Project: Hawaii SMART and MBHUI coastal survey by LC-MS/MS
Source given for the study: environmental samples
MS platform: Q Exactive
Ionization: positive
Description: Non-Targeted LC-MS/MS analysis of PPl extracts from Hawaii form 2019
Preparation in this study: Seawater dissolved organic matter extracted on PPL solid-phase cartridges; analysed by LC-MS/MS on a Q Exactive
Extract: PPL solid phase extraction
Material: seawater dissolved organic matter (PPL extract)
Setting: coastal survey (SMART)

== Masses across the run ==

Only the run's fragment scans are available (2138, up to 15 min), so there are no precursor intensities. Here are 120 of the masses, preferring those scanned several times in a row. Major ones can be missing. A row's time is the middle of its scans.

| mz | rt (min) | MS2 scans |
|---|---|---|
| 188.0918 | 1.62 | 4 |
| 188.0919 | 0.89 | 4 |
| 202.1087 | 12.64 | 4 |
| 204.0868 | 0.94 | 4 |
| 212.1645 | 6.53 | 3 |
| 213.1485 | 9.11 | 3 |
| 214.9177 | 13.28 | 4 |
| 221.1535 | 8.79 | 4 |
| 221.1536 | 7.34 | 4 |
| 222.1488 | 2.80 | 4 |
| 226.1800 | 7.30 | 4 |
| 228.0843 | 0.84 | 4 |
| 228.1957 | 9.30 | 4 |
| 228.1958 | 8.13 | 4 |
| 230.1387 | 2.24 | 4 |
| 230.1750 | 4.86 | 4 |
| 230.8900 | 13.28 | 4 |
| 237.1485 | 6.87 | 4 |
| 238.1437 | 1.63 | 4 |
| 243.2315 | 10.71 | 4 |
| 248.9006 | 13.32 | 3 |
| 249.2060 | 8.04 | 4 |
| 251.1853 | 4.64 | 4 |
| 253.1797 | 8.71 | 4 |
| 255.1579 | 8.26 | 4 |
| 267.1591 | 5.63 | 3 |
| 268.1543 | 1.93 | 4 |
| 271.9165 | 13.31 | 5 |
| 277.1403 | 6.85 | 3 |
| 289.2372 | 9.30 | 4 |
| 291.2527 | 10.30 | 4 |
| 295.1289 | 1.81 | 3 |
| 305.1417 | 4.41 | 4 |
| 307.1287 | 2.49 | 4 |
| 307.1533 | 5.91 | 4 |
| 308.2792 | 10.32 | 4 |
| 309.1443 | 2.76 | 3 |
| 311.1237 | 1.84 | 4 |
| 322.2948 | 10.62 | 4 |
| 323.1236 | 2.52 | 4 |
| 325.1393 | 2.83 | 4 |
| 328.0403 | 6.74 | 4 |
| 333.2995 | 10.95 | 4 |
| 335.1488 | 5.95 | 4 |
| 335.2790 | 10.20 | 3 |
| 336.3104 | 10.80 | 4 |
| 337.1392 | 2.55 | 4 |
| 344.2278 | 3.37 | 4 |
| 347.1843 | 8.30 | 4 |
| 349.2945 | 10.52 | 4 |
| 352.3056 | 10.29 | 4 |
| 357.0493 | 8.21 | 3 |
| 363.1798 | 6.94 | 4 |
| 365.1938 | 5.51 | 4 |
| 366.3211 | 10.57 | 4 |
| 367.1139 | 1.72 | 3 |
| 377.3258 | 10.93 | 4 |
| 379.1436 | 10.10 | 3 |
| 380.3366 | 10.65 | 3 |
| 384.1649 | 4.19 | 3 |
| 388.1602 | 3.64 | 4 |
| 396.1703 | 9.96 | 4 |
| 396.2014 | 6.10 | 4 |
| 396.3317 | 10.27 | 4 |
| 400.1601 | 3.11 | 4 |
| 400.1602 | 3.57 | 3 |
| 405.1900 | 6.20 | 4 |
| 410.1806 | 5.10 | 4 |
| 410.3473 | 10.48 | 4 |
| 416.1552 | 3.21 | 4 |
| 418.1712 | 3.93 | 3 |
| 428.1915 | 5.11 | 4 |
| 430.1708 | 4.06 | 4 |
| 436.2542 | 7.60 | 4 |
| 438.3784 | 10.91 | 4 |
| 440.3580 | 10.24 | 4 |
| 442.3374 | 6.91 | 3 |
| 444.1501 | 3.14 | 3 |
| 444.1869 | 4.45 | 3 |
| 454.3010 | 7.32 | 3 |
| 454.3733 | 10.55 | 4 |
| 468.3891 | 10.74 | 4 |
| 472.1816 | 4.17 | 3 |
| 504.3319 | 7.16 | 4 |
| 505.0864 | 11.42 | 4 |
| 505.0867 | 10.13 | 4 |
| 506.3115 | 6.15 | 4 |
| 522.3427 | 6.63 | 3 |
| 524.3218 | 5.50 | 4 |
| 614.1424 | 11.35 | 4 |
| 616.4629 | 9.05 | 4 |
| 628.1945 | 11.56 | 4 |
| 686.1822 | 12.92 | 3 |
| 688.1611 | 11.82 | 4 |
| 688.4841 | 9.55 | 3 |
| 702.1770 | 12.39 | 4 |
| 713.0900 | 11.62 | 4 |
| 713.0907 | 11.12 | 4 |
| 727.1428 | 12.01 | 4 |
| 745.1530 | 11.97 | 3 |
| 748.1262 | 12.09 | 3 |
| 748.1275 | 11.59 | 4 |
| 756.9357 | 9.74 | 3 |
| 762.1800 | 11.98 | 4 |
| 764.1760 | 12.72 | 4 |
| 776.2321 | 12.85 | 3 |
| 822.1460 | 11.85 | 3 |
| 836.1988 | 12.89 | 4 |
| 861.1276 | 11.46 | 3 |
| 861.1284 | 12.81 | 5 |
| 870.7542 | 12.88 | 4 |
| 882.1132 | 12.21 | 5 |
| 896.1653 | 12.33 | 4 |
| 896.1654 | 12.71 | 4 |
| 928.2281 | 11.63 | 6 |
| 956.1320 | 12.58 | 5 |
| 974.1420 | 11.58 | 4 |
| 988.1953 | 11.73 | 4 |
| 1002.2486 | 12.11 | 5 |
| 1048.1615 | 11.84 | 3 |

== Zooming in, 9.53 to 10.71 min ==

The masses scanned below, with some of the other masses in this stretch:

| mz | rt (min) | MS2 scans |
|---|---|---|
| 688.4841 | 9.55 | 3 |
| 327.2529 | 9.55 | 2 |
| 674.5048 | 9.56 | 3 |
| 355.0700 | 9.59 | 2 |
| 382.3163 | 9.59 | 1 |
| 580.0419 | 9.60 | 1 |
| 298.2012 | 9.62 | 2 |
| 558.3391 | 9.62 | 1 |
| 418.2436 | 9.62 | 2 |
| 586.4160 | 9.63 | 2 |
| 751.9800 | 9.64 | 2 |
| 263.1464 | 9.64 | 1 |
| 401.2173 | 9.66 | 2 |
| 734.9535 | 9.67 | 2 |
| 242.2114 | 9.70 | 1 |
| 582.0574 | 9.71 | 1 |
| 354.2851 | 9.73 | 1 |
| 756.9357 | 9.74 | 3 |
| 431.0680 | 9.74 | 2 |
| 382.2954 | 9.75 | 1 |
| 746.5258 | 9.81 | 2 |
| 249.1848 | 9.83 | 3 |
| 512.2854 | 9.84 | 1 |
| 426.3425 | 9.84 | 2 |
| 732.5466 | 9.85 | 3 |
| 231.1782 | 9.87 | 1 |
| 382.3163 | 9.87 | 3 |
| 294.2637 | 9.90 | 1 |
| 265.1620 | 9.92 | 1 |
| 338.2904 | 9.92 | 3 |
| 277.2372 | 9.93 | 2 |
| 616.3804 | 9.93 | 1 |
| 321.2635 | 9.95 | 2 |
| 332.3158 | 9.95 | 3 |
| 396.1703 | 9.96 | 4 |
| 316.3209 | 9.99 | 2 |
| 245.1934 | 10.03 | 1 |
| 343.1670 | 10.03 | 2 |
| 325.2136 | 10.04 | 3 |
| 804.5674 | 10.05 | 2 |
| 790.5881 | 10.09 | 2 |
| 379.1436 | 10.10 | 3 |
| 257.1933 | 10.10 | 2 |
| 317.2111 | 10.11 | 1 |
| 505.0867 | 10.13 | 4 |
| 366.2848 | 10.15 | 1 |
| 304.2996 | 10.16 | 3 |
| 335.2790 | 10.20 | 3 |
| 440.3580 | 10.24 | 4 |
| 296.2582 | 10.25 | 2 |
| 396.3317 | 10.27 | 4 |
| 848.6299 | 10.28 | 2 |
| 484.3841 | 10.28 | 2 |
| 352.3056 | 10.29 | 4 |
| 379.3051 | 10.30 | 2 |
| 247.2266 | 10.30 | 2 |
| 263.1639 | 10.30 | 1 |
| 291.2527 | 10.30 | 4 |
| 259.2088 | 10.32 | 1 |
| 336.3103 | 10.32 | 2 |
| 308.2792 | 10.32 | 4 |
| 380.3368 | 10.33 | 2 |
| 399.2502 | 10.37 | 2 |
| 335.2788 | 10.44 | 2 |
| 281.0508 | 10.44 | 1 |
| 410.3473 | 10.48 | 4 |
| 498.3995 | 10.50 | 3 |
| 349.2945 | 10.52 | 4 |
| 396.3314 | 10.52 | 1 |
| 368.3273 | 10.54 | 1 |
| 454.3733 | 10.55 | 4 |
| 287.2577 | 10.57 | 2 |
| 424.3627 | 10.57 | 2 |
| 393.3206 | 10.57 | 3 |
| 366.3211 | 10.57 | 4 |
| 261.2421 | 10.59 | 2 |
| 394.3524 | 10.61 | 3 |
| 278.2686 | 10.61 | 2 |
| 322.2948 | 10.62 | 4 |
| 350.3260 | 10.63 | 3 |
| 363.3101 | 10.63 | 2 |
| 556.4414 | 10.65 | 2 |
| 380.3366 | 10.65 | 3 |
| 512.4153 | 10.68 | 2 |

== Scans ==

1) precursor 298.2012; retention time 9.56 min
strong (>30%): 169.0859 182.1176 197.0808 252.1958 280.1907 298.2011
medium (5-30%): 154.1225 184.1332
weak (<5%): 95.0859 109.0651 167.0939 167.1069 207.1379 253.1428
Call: Ion formula C16H28NO4+; adduct and structure open. Estimated probability 0.99.
Peak assignments: 109.0651 C7H9O+; 154.1225 C9H16NO+; 169.0859 C9H13O3+; 182.1176 C10H16NO2+; 184.1332 C10H18NO2+; 197.0808 C10H13O4+; 207.1379 C13H19O2+; 252.1958 C15H26NO2+; 280.1907 C16H26NO3+; 298.2011 precursor

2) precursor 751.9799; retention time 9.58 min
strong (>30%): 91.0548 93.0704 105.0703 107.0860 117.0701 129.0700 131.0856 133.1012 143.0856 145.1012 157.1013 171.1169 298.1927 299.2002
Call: By mass alone: 171.1169 C13H15+, 157.1013 C12H13+, 145.1012 C11H13+, 143.0856 C11H11+, 133.1012 C10H13+, 131.0856 C10H11+, 129.0700 C10H9+, 117.0701 C9H9+, 107.0860 C8H11+, 105.0703 C8H9+, 93.0704 C7H9+, 91.0548 C7H7+. Possible markers: 91.0548 (benzyl or tropylium).

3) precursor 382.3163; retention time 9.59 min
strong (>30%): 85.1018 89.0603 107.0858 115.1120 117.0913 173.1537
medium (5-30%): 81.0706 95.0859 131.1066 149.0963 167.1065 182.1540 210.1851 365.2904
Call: Losses from the precursor: NH3 to 365.2904. By mass alone: 149.0963 C10H13O+, 117.0913 C6H13O2+, 115.1120 C7H15O+, 107.0858 C8H11+, 95.0859 C7H11+, 89.0603 C4H9O2+, 85.1018 C6H13+, 81.0706 C6H9+. Possible markers: 89.0603 (polyethylene glycol unit).

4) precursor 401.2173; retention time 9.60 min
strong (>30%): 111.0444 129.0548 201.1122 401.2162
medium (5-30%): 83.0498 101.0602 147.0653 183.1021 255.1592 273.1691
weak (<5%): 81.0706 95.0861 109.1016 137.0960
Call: Ion formula C20H33O8+; adduct and structure open. Estimated probability 0.99.
Peak assignments: 81.0706 C6H9+; 83.0498 C5H7O+; 95.0861 C7H11+; 101.0602 C5H9O2+; 109.1016 C8H13+; 111.0444 C6H7O2+; 129.0548 C6H9O3+; 137.0960 C9H13O+; 147.0653 C6H11O4+; 183.1021 C10H15O3+; 201.1122 C10H17O4+; 255.1592 C14H23O4+; 401.2162 precursor

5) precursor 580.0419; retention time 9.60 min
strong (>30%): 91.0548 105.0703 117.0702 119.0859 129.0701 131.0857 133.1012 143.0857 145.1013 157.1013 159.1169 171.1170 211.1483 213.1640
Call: By mass alone: 171.1170 C13H15+, 159.1169 C12H15+, 157.1013 C12H13+, 145.1013 C11H13+, 143.0857 C11H11+, 133.1012 C10H13+, 131.0857 C10H11+, 129.0701 C10H9+, 119.0859 C9H11+, 117.0702 C9H9+, 105.0703 C8H9+, 91.0548 C7H7+. Possible markers: 91.0548 (benzyl or tropylium).

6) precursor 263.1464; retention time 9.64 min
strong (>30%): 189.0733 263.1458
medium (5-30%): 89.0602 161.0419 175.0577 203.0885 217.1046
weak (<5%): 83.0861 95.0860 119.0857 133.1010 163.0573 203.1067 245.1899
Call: C16H23OS+; most likely C16H22OS as [M+H]+. No structure assigned. Estimated probability 0.79.
Candidates for C16H22OS [M+H]+, with the chance of each: CC1(C)CCCC2(C)c3ccccc3S(=O)CC12 (in silico), p=0.11; something else, p=0.89
Peak assignments: 83.0861 C6H11+; 95.0860 C7H11+; 119.0857 C9H11+; 133.1010 C10H13+; 161.0419 C10H9S+; 163.0573 C10H11S+; 175.0577 C11H11S+; 189.0733 C12H13S+; 203.0885 C13H15S+; 217.1046 C14H17S+; 263.1458 precursor

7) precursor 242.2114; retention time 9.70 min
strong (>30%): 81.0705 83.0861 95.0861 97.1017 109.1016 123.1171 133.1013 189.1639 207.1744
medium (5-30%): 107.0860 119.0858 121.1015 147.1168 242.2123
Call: Ion formula C14H28NO2+; adduct and structure open. Estimated probability 1.00.
Peak assignments: 81.0705 C6H9+; 83.0861 C6H11+; 95.0861 C7H11+; 97.1017 C7H13+; 107.0860 C8H11+; 109.1016 C8H13+; 119.0858 C9H11+; 121.1015 C9H13+; 123.1171 C9H15+; 133.1013 C10H13+; 147.1168 C11H15+; 189.1639 C14H21+; 207.1744 C14H23O+; 242.2123 precursor

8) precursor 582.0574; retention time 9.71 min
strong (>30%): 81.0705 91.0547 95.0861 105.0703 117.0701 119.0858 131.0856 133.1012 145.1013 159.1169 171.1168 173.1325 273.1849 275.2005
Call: By mass alone: 173.1325 C13H17+, 171.1168 C13H15+, 159.1169 C12H15+, 145.1013 C11H13+, 133.1012 C10H13+, 131.0856 C10H11+, 119.0858 C9H11+, 117.0701 C9H9+, 105.0703 C8H9+, 95.0861 C7H11+, 91.0547 C7H7+, 81.0705 C6H9+. Possible markers: 91.0547 (benzyl or tropylium).

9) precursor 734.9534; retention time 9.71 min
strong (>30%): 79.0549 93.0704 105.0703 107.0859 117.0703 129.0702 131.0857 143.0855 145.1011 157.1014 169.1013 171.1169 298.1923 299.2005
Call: By mass alone: 171.1169 C13H15+, 169.1013 C13H13+, 157.1014 C12H13+, 145.1011 C11H13+, 143.0855 C11H11+, 131.0857 C10H11+, 129.0702 C10H9+, 117.0703 C9H9+, 107.0859 C8H11+, 105.0703 C8H9+, 93.0704 C7H9+, 79.0549 C6H7+.

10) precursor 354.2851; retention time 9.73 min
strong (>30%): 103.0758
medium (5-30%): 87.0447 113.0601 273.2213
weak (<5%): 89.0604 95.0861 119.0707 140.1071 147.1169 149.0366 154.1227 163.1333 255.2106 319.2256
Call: C17H40NO6+; most likely C17H36O6 as [M+NH4]+. No structure assigned. Estimated probability 0.87.
Candidates for C17H36O6 [M+NH4]+, with the chance of each: CCCCOCCOCCOCOCCOCCOCCCC, p=0.48; CC(C)COCCOCCOCOCCOCCOCC(C)C, p=0.12; something else, p=0.40
Peak assignments: 87.0447 C4H7O2+; 103.0758 C5H11O2+; 113.0601 C6H9O2+

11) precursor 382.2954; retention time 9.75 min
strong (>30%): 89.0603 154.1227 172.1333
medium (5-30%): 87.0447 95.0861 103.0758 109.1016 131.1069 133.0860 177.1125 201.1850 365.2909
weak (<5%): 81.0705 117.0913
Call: Ion formula probably C22H40NO4+. Estimated probability 0.79.
Peak assignments: 81.0705 C6H9+; 87.0447 C4H7O2+; 95.0861 C7H11+; 103.0758 C5H11O2+; 109.1016 C8H13+; 131.1069 C7H15O2+; 154.1227 C9H16NO+; 172.1333 C9H18NO2+; 201.1850 C12H25O2+

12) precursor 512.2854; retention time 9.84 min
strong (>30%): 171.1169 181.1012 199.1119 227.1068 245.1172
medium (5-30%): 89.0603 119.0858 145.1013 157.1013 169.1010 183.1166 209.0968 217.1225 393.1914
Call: C26H42NO9+; most likely C26H38O9 as [M+NH4]+. No structure assigned. Estimated probability 0.99.
Peak assignments: 89.0603 C4H9O2+; 119.0858 C9H11+; 145.1013 C11H13+; 157.1013 C12H13+; 169.1010 C13H13+; 171.1169 C13H15+; 181.1012 C14H13+; 183.1166 C14H15+; 199.1119 C14H15O+; 209.0968 C15H13O+; 217.1225 C14H17O2+; 227.1068 C15H15O2+; 245.1172 C15H17O3+; 393.1914 C21H29O7+

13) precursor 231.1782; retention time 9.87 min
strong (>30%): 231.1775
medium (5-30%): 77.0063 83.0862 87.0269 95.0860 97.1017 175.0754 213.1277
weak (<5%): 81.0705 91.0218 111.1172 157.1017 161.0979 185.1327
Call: Ion formula probably C13H27OS+. The call may need more than this one scan. Estimated probability 0.84.
Peak assignments: 77.0063 C2H5OS+; 81.0705 C6H9+; 83.0862 C6H11+; 87.0269 C4H7S+; 91.0218 C3H7OS+; 95.0860 C7H11+; 97.1017 C7H13+; 111.1172 C8H15+; 231.1775 precursor

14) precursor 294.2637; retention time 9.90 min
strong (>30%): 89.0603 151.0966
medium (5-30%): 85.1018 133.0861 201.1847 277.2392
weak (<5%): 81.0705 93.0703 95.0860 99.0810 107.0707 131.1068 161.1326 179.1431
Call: C15H36NO4+; most likely C15H32O4 as [M+NH4]+. No structure assigned. Estimated probability 0.96. Class: Organooxygen compounds.
Candidates for C15H32O4 [M+NH4]+, with the chance of each: 2-[2-(2-nonoxyethoxy)ethoxy]ethanol, CCCCCCCCCOCCOCCOCCO, p=0.45; 2-[2-[2-(7-methyloctoxy)ethoxy]ethoxy]ethanol, CC(C)CCCCCCOCCOCCOCCO, p=0.04; something else, p=0.51
Peak assignments: 85.1018 C6H13+; 93.0703 C7H9+; 95.0860 C7H11+; 99.0810 C6H11O+; 107.0707 C4H11O3+; 131.1068 C7H15O2+; 151.0966 C6H15O4+; 201.1847 C12H25O2+; 277.2392 C15H33O4+

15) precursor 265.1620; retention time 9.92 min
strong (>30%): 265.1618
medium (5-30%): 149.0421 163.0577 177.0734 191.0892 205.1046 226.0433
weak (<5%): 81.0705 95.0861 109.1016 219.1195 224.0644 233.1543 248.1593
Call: Ion formula probably C16H25OS+. Estimated probability 0.89.
Peak assignments: 81.0705 C6H9+; 95.0861 C7H11+; 109.1016 C8H13+; 149.0421 C9H9S+; 163.0577 C10H11S+; 177.0734 C11H13S+; 191.0892 C12H15S+; 205.1046 C13H17S+; 248.1593 C16H24S+•; 265.1618 precursor

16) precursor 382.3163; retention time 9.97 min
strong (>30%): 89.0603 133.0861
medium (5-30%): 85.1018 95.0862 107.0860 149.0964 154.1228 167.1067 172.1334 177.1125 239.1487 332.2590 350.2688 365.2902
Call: C19H44NO6+; most likely C19H40O6 as [M+NH4]+. No structure assigned. Estimated probability 0.97. Class: Organooxygen compounds.
Candidates for C19H40O6 [M+NH4]+, with the chance of each: 3,6,9,12,15-Pentaoxatetracosan-1-ol, CCCCCCCCCOCCOCCOCCOCCOCCO, p=0.32; CC(C)CCCCCCOCCOCCOCCOCCOCCO, p=0.03; something else, p=0.65
Peak assignments: 85.1018 C6H13+; 89.0603 C4H9O2+; 95.0862 C7H11+; 107.0860 C8H11+; 133.0861 C6H13O3+; 149.0964 C10H13O+; 154.1228 C9H16NO+; 167.1067 C10H15O2+; 172.1334 C9H18NO2+; 177.1125 C8H17O4+; 239.1487 C10H23O6+; 365.2902 C19H41O6+

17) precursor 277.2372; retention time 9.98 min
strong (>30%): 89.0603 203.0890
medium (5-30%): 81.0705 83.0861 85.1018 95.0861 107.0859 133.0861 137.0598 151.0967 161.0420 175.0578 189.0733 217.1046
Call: Appears at about the same time as scan 14, and the two masses fit one molecule, C15H32O4, as [M+NH4]+ there and [M+H]+ here. The ion is then C15H33O4+.
Candidates for C15H32O4 [M+H]+, with the chance of each: 2-[2-(2-nonoxyethoxy)ethoxy]ethanol, CCCCCCCCCOCCOCCOCCO, p=0.15; something else, p=0.85
Peak assignments: 81.0705 C6H9+; 83.0861 C6H11+; 85.1018 C6H13+; 95.0861 C7H11+; 107.0859 C8H11+; 151.0967 C6H15O4+

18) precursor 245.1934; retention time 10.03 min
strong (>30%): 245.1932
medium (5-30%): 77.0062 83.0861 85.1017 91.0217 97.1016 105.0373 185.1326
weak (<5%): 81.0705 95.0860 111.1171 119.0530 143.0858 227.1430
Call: C14H29OS+; most likely C14H28OS as [M+H]+. No structure assigned. Estimated probability 0.86.
Peak assignments: 77.0062 C2H5OS+; 81.0705 C6H9+; 83.0861 C6H11+; 85.1017 C6H13+; 91.0217 C3H7OS+; 95.0860 C7H11+; 97.1016 C7H13+; 105.0373 C4H9OS+; 111.1171 C8H15+; 119.0530 C5H11OS+; 245.1932 precursor

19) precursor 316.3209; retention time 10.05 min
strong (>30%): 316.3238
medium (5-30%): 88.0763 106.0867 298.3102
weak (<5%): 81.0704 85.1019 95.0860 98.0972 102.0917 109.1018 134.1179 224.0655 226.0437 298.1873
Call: Ion formula C19H42NO2+; adduct and structure open. Estimated probability 1.00.
Peak assignments: 81.0704 C6H9+; 85.1019 C6H13+; 95.0860 C7H11+; 109.1018 C8H13+; 298.3102 C19H40NO+; 316.3238 precursor

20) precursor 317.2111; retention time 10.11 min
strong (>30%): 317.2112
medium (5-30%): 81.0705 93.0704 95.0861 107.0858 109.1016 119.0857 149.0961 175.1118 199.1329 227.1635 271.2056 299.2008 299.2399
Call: Ion formula C20H29O3+; adduct and structure open. Estimated probability 1.00.
Peak assignments: 81.0705 C6H9+; 93.0704 C7H9+; 95.0861 C7H11+; 107.0858 C8H11+; 109.1016 C8H13+; 119.0857 C9H11+; 149.0961 C10H13O+; 175.1118 C12H15O+; 199.1329 C11H19O3+; 271.2056 C19H27O+; 299.2008 C20H27O2+; 317.2112 precursor

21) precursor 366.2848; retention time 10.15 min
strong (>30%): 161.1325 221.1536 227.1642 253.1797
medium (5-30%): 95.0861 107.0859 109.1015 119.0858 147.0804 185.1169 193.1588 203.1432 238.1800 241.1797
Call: Candidate ion formulas, none certain: C18H40NO6+, score 0.29. By mass alone: 161.1325 C12H17+, 119.0858 C9H11+, 109.1015 C8H13+, 107.0859 C8H11+, 95.0861 C7H11+.

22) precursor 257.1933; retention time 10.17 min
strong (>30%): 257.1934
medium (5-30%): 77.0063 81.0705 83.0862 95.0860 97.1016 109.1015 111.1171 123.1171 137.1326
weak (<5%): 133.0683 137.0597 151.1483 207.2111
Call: Ion formula C15H29OS+; adduct and structure open. Estimated probability 0.95.
Peak assignments: 77.0063 C2H5OS+; 81.0705 C6H9+; 83.0862 C6H11+; 95.0860 C7H11+; 97.1016 C7H13+; 109.1015 C8H13+; 111.1171 C8H15+; 123.1171 C9H15+; 133.0683 C6H13OS+; 137.1326 C10H17+; 151.1483 C11H19+; 207.2111 C15H27+; 257.1934 precursor

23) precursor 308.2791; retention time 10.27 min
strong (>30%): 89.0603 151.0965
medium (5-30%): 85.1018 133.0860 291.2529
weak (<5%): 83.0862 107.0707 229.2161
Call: [M+NH4]+ of C16H34O4; a weak lead is 2-[2-(2-decoxyethoxy)ethoxy]ethanol, CCCCCCCCCCOCCOCCOCCO or something close to it. Estimated probability 0.56. Class: Organooxygen compounds.
Peak assignments: 85.1018 C6H13+; 107.0707 C4H11O3+; 151.0965 C6H15O4+; 291.2529 C16H35O4+

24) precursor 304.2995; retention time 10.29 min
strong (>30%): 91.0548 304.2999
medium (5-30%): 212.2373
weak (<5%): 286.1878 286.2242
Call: Benzododecinium, CCCCCCCCCCCC[N+](C)(C)Cc1ccccc1 or a close isomer (C21H38N, [M]+). Estimated probability 0.97. Class: Benzene and substituted derivatives.
Peak assignments: 91.0548 C7H7+; 212.2373 C14H30N+; 304.2999 precursor

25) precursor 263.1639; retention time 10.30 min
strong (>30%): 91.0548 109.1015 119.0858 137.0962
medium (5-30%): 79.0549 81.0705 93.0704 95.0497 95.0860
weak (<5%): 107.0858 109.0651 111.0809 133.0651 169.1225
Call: Ion formula C16H23O3+; adduct and structure open. Estimated probability 1.00.
Peak assignments: 79.0549 C6H7+; 81.0705 C6H9+; 91.0548 C7H7+; 93.0704 C7H9+; 95.0497 C6H7O+; 95.0860 C7H11+; 109.1015 C8H13+; 119.0858 C9H11+; 137.0962 C9H13O+

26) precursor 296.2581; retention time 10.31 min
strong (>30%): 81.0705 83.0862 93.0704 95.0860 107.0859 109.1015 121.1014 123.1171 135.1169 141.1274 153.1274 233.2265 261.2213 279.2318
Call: Ion formula C18H34NO2+; adduct and structure open. Estimated probability 1.00.
Peak assignments: 81.0705 C6H9+; 83.0862 C6H11+; 93.0704 C7H9+; 95.0860 C7H11+; 107.0859 C8H11+; 109.1015 C8H13+; 121.1014 C9H13+; 123.1171 C9H15+; 135.1169 C10H15+; 141.1274 C9H17O+; 153.1274 C10H17O+; 233.2265 C17H29+; 261.2213 C18H29O+; 279.2318 C18H31O2+

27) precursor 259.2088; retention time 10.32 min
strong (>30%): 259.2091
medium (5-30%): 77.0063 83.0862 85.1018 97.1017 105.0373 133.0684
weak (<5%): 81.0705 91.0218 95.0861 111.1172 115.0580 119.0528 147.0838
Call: C15H31OS+; most likely C15H30OS as [M+H]+. No structure assigned. Estimated probability 0.91.
Peak assignments: 77.0063 C2H5OS+; 81.0705 C6H9+; 83.0862 C6H11+; 85.1018 C6H13+; 91.0218 C3H7OS+; 95.0861 C7H11+; 97.1017 C7H13+; 105.0373 C4H9OS+; 111.1172 C8H15+; 115.0580 C6H11S+; 119.0528 C5H11OS+; 133.0684 C6H13OS+; 147.0838 C7H15OS+; 259.2091 precursor

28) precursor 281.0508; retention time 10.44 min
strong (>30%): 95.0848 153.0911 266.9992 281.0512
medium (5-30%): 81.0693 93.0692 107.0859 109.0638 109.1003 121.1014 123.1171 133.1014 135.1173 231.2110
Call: Unknown.

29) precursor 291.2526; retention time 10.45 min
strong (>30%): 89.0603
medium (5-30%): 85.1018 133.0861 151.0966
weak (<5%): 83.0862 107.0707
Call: Elutes with scan 23, and together they fit one molecule, C16H34O4, as [M+NH4]+ there and [M+H]+ here. The ion is then C16H35O4+.
Peak assignments: 85.1018 C6H13+; 107.0707 C4H11O3+; 151.0966 C6H15O4+

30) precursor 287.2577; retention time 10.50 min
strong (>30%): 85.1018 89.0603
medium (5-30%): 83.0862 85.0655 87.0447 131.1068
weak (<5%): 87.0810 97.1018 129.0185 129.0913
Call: C17H35O3+; most likely C17H34O3 as [M+H]+. No structure assigned. Estimated probability 0.74.
Candidates for C17H34O3 [M+H]+, with the chance of each: 1-[2-(2-prop-2-enoxyethoxy)ethoxy]decane, C=CCOCCOCCOCCCCCCCCCC, p=0.44; something else, p=0.56
Peak assignments: 83.0862 C6H11+; 85.0655 C5H9O+; 85.1018 C6H13+; 87.0447 C4H7O2+; 129.0913 C7H13O2+; 131.1068 C7H15O2+

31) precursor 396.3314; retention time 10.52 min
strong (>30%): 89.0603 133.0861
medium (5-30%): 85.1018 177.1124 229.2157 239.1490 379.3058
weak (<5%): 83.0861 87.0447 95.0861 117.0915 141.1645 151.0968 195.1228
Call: [M+NH4]+ of C20H42O6; a weak lead is 2-[2-[2-[2-(2-decoxyethoxy)ethoxy]ethoxy]ethoxy]ethanol, CCCCCCCCCCOCCOCCOCCOCCOCCO or something close to it. Estimated probability 0.51. Class: Organooxygen compounds.
Peak assignments: 85.1018 C6H13+; 89.0603 C4H9O2+; 133.0861 C6H13O3+; 151.0968 C6H15O4+; 177.1124 C8H17O4+; 239.1490 C10H23O6+; 379.3058 C20H43O6+

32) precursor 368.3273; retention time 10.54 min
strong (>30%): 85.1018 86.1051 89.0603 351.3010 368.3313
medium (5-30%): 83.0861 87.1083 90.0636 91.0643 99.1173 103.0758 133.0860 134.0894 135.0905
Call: Losses from the precursor: NH3 to 351.3010. By mass alone: 133.0860 C6H13O3+, 103.0758 C5H11O2+, 99.1173 C7H15+, 89.0603 C4H9O2+, 85.1018 C6H13+, 83.0861 C6H11+. Possible markers: 133.0860 (polyethylene glycol unit), 89.0603 (polyethylene glycol unit).

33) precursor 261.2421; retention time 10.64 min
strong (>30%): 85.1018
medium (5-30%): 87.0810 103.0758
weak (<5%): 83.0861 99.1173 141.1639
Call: C15H33O3+; most likely C15H32O3 as [M+H]+. No structure assigned. Estimated probability 0.89.
Candidates for C15H32O3 [M+H]+, with the chance of each: CCCCCCCCCCOCCOCC(C)O (in silico), p=0.12; something else, p=0.88
Peak assignments: 85.1018 C6H13+; 87.0810 C5H11O+; 103.0758 C5H11O2+

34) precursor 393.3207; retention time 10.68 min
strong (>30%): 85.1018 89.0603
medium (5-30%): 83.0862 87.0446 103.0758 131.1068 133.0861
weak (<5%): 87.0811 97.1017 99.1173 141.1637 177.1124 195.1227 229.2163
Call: C21H45O6+; most likely C21H44O6 as [M+H]+. No structure assigned. Estimated probability 0.98. Class: Organooxygen compounds.
Peak assignments: 83.0862 C6H11+; 85.1018 C6H13+; 87.0446 C4H7O2+; 87.0811 C5H11O+; 97.1017 C7H13+; 103.0758 C5H11O2+; 131.1068 C7H15O2+; 195.1227 C8H19O5+

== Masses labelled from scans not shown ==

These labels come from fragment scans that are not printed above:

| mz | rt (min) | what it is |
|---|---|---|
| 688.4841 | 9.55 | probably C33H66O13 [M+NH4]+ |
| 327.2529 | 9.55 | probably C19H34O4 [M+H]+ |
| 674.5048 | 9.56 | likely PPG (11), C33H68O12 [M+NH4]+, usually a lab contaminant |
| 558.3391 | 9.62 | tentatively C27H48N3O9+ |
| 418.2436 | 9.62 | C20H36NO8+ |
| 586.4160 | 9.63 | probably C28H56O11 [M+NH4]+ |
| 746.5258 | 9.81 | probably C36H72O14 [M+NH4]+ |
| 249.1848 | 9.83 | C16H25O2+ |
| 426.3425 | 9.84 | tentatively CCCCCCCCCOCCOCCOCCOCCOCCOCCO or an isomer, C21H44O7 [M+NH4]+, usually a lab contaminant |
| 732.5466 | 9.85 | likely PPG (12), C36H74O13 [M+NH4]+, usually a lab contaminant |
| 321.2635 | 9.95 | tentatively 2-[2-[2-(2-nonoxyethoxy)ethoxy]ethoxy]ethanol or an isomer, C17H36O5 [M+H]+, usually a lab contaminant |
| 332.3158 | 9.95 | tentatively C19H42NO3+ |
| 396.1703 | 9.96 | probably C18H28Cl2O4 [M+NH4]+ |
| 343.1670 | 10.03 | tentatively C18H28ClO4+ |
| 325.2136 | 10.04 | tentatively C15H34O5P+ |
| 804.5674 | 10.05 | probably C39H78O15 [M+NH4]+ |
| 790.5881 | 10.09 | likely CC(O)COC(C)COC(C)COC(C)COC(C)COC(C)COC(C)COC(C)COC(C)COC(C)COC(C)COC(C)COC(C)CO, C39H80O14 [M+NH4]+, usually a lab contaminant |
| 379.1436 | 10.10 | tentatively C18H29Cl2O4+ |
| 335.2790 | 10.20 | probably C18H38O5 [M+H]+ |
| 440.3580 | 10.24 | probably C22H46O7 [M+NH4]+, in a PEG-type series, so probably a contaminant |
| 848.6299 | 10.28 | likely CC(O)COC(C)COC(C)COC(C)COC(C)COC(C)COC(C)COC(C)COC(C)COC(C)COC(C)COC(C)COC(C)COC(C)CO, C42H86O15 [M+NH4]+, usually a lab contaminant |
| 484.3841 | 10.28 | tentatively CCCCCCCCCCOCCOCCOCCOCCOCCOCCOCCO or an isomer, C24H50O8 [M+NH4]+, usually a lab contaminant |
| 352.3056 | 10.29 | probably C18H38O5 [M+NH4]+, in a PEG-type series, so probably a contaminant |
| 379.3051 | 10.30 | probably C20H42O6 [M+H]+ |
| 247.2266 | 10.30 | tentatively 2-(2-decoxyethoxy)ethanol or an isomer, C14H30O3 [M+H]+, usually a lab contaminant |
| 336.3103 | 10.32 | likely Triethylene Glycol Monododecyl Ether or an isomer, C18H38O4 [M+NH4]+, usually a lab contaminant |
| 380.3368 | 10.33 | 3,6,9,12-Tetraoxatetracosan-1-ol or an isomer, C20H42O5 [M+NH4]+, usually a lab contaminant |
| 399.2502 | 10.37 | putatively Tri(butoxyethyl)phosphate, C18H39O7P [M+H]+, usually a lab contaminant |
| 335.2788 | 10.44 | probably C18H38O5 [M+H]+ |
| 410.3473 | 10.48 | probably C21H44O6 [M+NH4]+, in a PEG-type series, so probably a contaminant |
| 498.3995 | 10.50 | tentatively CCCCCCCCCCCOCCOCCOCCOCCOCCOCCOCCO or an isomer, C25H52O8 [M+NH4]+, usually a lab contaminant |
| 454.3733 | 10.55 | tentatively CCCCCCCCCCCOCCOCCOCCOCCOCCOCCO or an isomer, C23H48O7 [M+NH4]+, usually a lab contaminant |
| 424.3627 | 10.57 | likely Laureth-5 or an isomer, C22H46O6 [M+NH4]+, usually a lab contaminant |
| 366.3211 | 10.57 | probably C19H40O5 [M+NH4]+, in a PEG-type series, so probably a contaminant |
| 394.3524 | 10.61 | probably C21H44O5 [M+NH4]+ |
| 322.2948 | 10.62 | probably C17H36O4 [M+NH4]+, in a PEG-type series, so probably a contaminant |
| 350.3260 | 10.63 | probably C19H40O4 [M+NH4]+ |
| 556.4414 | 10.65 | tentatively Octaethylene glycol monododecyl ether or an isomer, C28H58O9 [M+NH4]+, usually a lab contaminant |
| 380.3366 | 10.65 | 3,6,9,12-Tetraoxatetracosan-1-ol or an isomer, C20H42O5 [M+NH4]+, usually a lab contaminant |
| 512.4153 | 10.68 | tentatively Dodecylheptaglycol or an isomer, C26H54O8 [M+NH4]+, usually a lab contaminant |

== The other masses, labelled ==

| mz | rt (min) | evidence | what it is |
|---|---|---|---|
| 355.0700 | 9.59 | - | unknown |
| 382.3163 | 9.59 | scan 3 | unknown |
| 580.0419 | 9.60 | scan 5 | unknown |
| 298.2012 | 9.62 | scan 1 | C16H28NO4+ |
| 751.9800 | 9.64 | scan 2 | unknown |
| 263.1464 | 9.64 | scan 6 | probably C16H22OS [M+H]+ |
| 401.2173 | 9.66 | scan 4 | C20H33O8+ |
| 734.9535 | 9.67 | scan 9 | unknown |
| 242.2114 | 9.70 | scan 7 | C14H28NO2+ |
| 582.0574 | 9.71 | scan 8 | unknown |
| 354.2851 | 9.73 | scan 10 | probably C17H36O6 [M+NH4]+ |
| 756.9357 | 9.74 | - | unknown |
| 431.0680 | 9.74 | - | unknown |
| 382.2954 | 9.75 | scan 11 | tentatively C22H40NO4+ |
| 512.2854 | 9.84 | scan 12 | probably C26H38O9 [M+NH4]+ |
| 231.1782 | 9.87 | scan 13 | tentatively C13H27OS+ |
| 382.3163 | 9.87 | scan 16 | probably C19H40O6 [M+NH4]+ |
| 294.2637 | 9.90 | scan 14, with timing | probably [M+NH4]+ of the molecule that gives 277.2372 (C15H32O4) |
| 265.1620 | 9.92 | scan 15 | tentatively C16H25OS+ |
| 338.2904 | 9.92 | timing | probably [M+NH4]+ of the molecule that gives 321.2635 (C17H36O5), usually a lab contaminant |
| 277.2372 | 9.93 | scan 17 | probably C15H32O4 [M+H]+ |
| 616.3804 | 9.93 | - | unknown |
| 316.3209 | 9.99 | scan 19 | C19H42NO2+ |
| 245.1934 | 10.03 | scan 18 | probably C14H28OS [M+H]+ |
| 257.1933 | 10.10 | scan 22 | C15H29OS+ |
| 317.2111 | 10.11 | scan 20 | C20H29O3+ |
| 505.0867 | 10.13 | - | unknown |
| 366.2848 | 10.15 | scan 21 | unknown |
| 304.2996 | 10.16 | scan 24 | Benzododecinium or an isomer, C21H38N [M]+, usually a lab contaminant |
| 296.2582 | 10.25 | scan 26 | C18H34NO2+ |
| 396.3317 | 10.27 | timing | probably [M+NH4]+ of the molecule that gives 379.3051 (C20H42O6) |
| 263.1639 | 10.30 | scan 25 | C16H23O3+ |
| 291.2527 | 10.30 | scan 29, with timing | probably [M+H]+ of the molecule that gives 308.2792 (tentatively 2-[2-(2-decoxyethoxy)ethoxy]ethanol or an isomer), usually a lab contaminant |
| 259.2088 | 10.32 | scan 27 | probably C15H30OS [M+H]+ |
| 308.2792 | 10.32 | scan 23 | tentatively 2-[2-(2-decoxyethoxy)ethoxy]ethanol or an isomer, C16H34O4 [M+NH4]+, usually a lab contaminant |
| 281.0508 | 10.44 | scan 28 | unknown |
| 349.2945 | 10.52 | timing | probably [M+H]+ of the molecule that gives 366.3211 (C19H40O5), in a PEG-type series, so probably a contaminant |
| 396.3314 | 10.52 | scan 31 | tentatively 2-[2-[2-[2-(2-decoxyethoxy)ethoxy]ethoxy]ethoxy]ethanol or an isomer, C20H42O6 [M+NH4]+, usually a lab contaminant |
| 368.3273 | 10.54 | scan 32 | unknown |
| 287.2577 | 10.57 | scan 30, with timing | probably [M+H-H2O]+ of the molecule that gives 322.2948 (C17H36O4), in a PEG-type series, so probably a contaminant |
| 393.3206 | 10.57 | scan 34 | probably C21H44O6 [M+H]+ |
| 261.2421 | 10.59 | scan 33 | probably C15H32O3 [M+H]+ |
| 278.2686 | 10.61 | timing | probably [M+NH4]+ of the molecule that gives 261.2421 (C15H32O3) |
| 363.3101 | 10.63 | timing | probably [M+H]+ of the molecule that gives 380.3366 (3,6,9,12-Tetraoxatetracosan-1-ol or an isomer), usually a lab contaminant |

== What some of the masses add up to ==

- At 9.93 min, 2 masses probably come from one molecule, C15H32O4: 277.2372 [M+H]+ and 294.2637 [M+NH4]+.
- At 9.95 min, 2 masses probably come from one molecule, tentatively 2-[2-[2-(2-nonoxyethoxy)ethoxy]ethoxy]ethanol or an isomer (C17H36O5), usually a lab contaminant: 321.2635 [M+H]+ and 338.2904 [M+NH4]+.
- At 10.30 min, 2 masses probably come from one molecule, C20H42O6: 379.3051 [M+H]+ and 396.3317 [M+NH4]+.
- At 10.32 min, 2 masses probably come from one molecule, tentatively 2-[2-(2-decoxyethoxy)ethoxy]ethanol or an isomer (C16H34O4), usually a lab contaminant: 308.2792 [M+NH4]+ and 291.2527 [M+H]+.
- At 10.57 min, 2 masses probably come from one molecule, C19H40O5, in a PEG-type series, so probably a contaminant: 366.3211 [M+NH4]+ and 349.2945 [M+H]+.
- At 10.59 min, 2 masses probably come from one molecule, C15H32O3: 261.2421 [M+H]+ and 278.2686 [M+NH4]+.
- At 10.62 min, 2 masses probably come from one molecule, C17H36O4, in a PEG-type series, so probably a contaminant: 322.2948 [M+NH4]+ and 287.2577 [M+H-H2O]+.
- At 10.65 min, 2 masses probably come from one molecule, 3,6,9,12-Tetraoxatetracosan-1-ol or an isomer (C20H42O5), usually a lab contaminant: 380.3366 [M+NH4]+ and 363.3101 [M+H]+.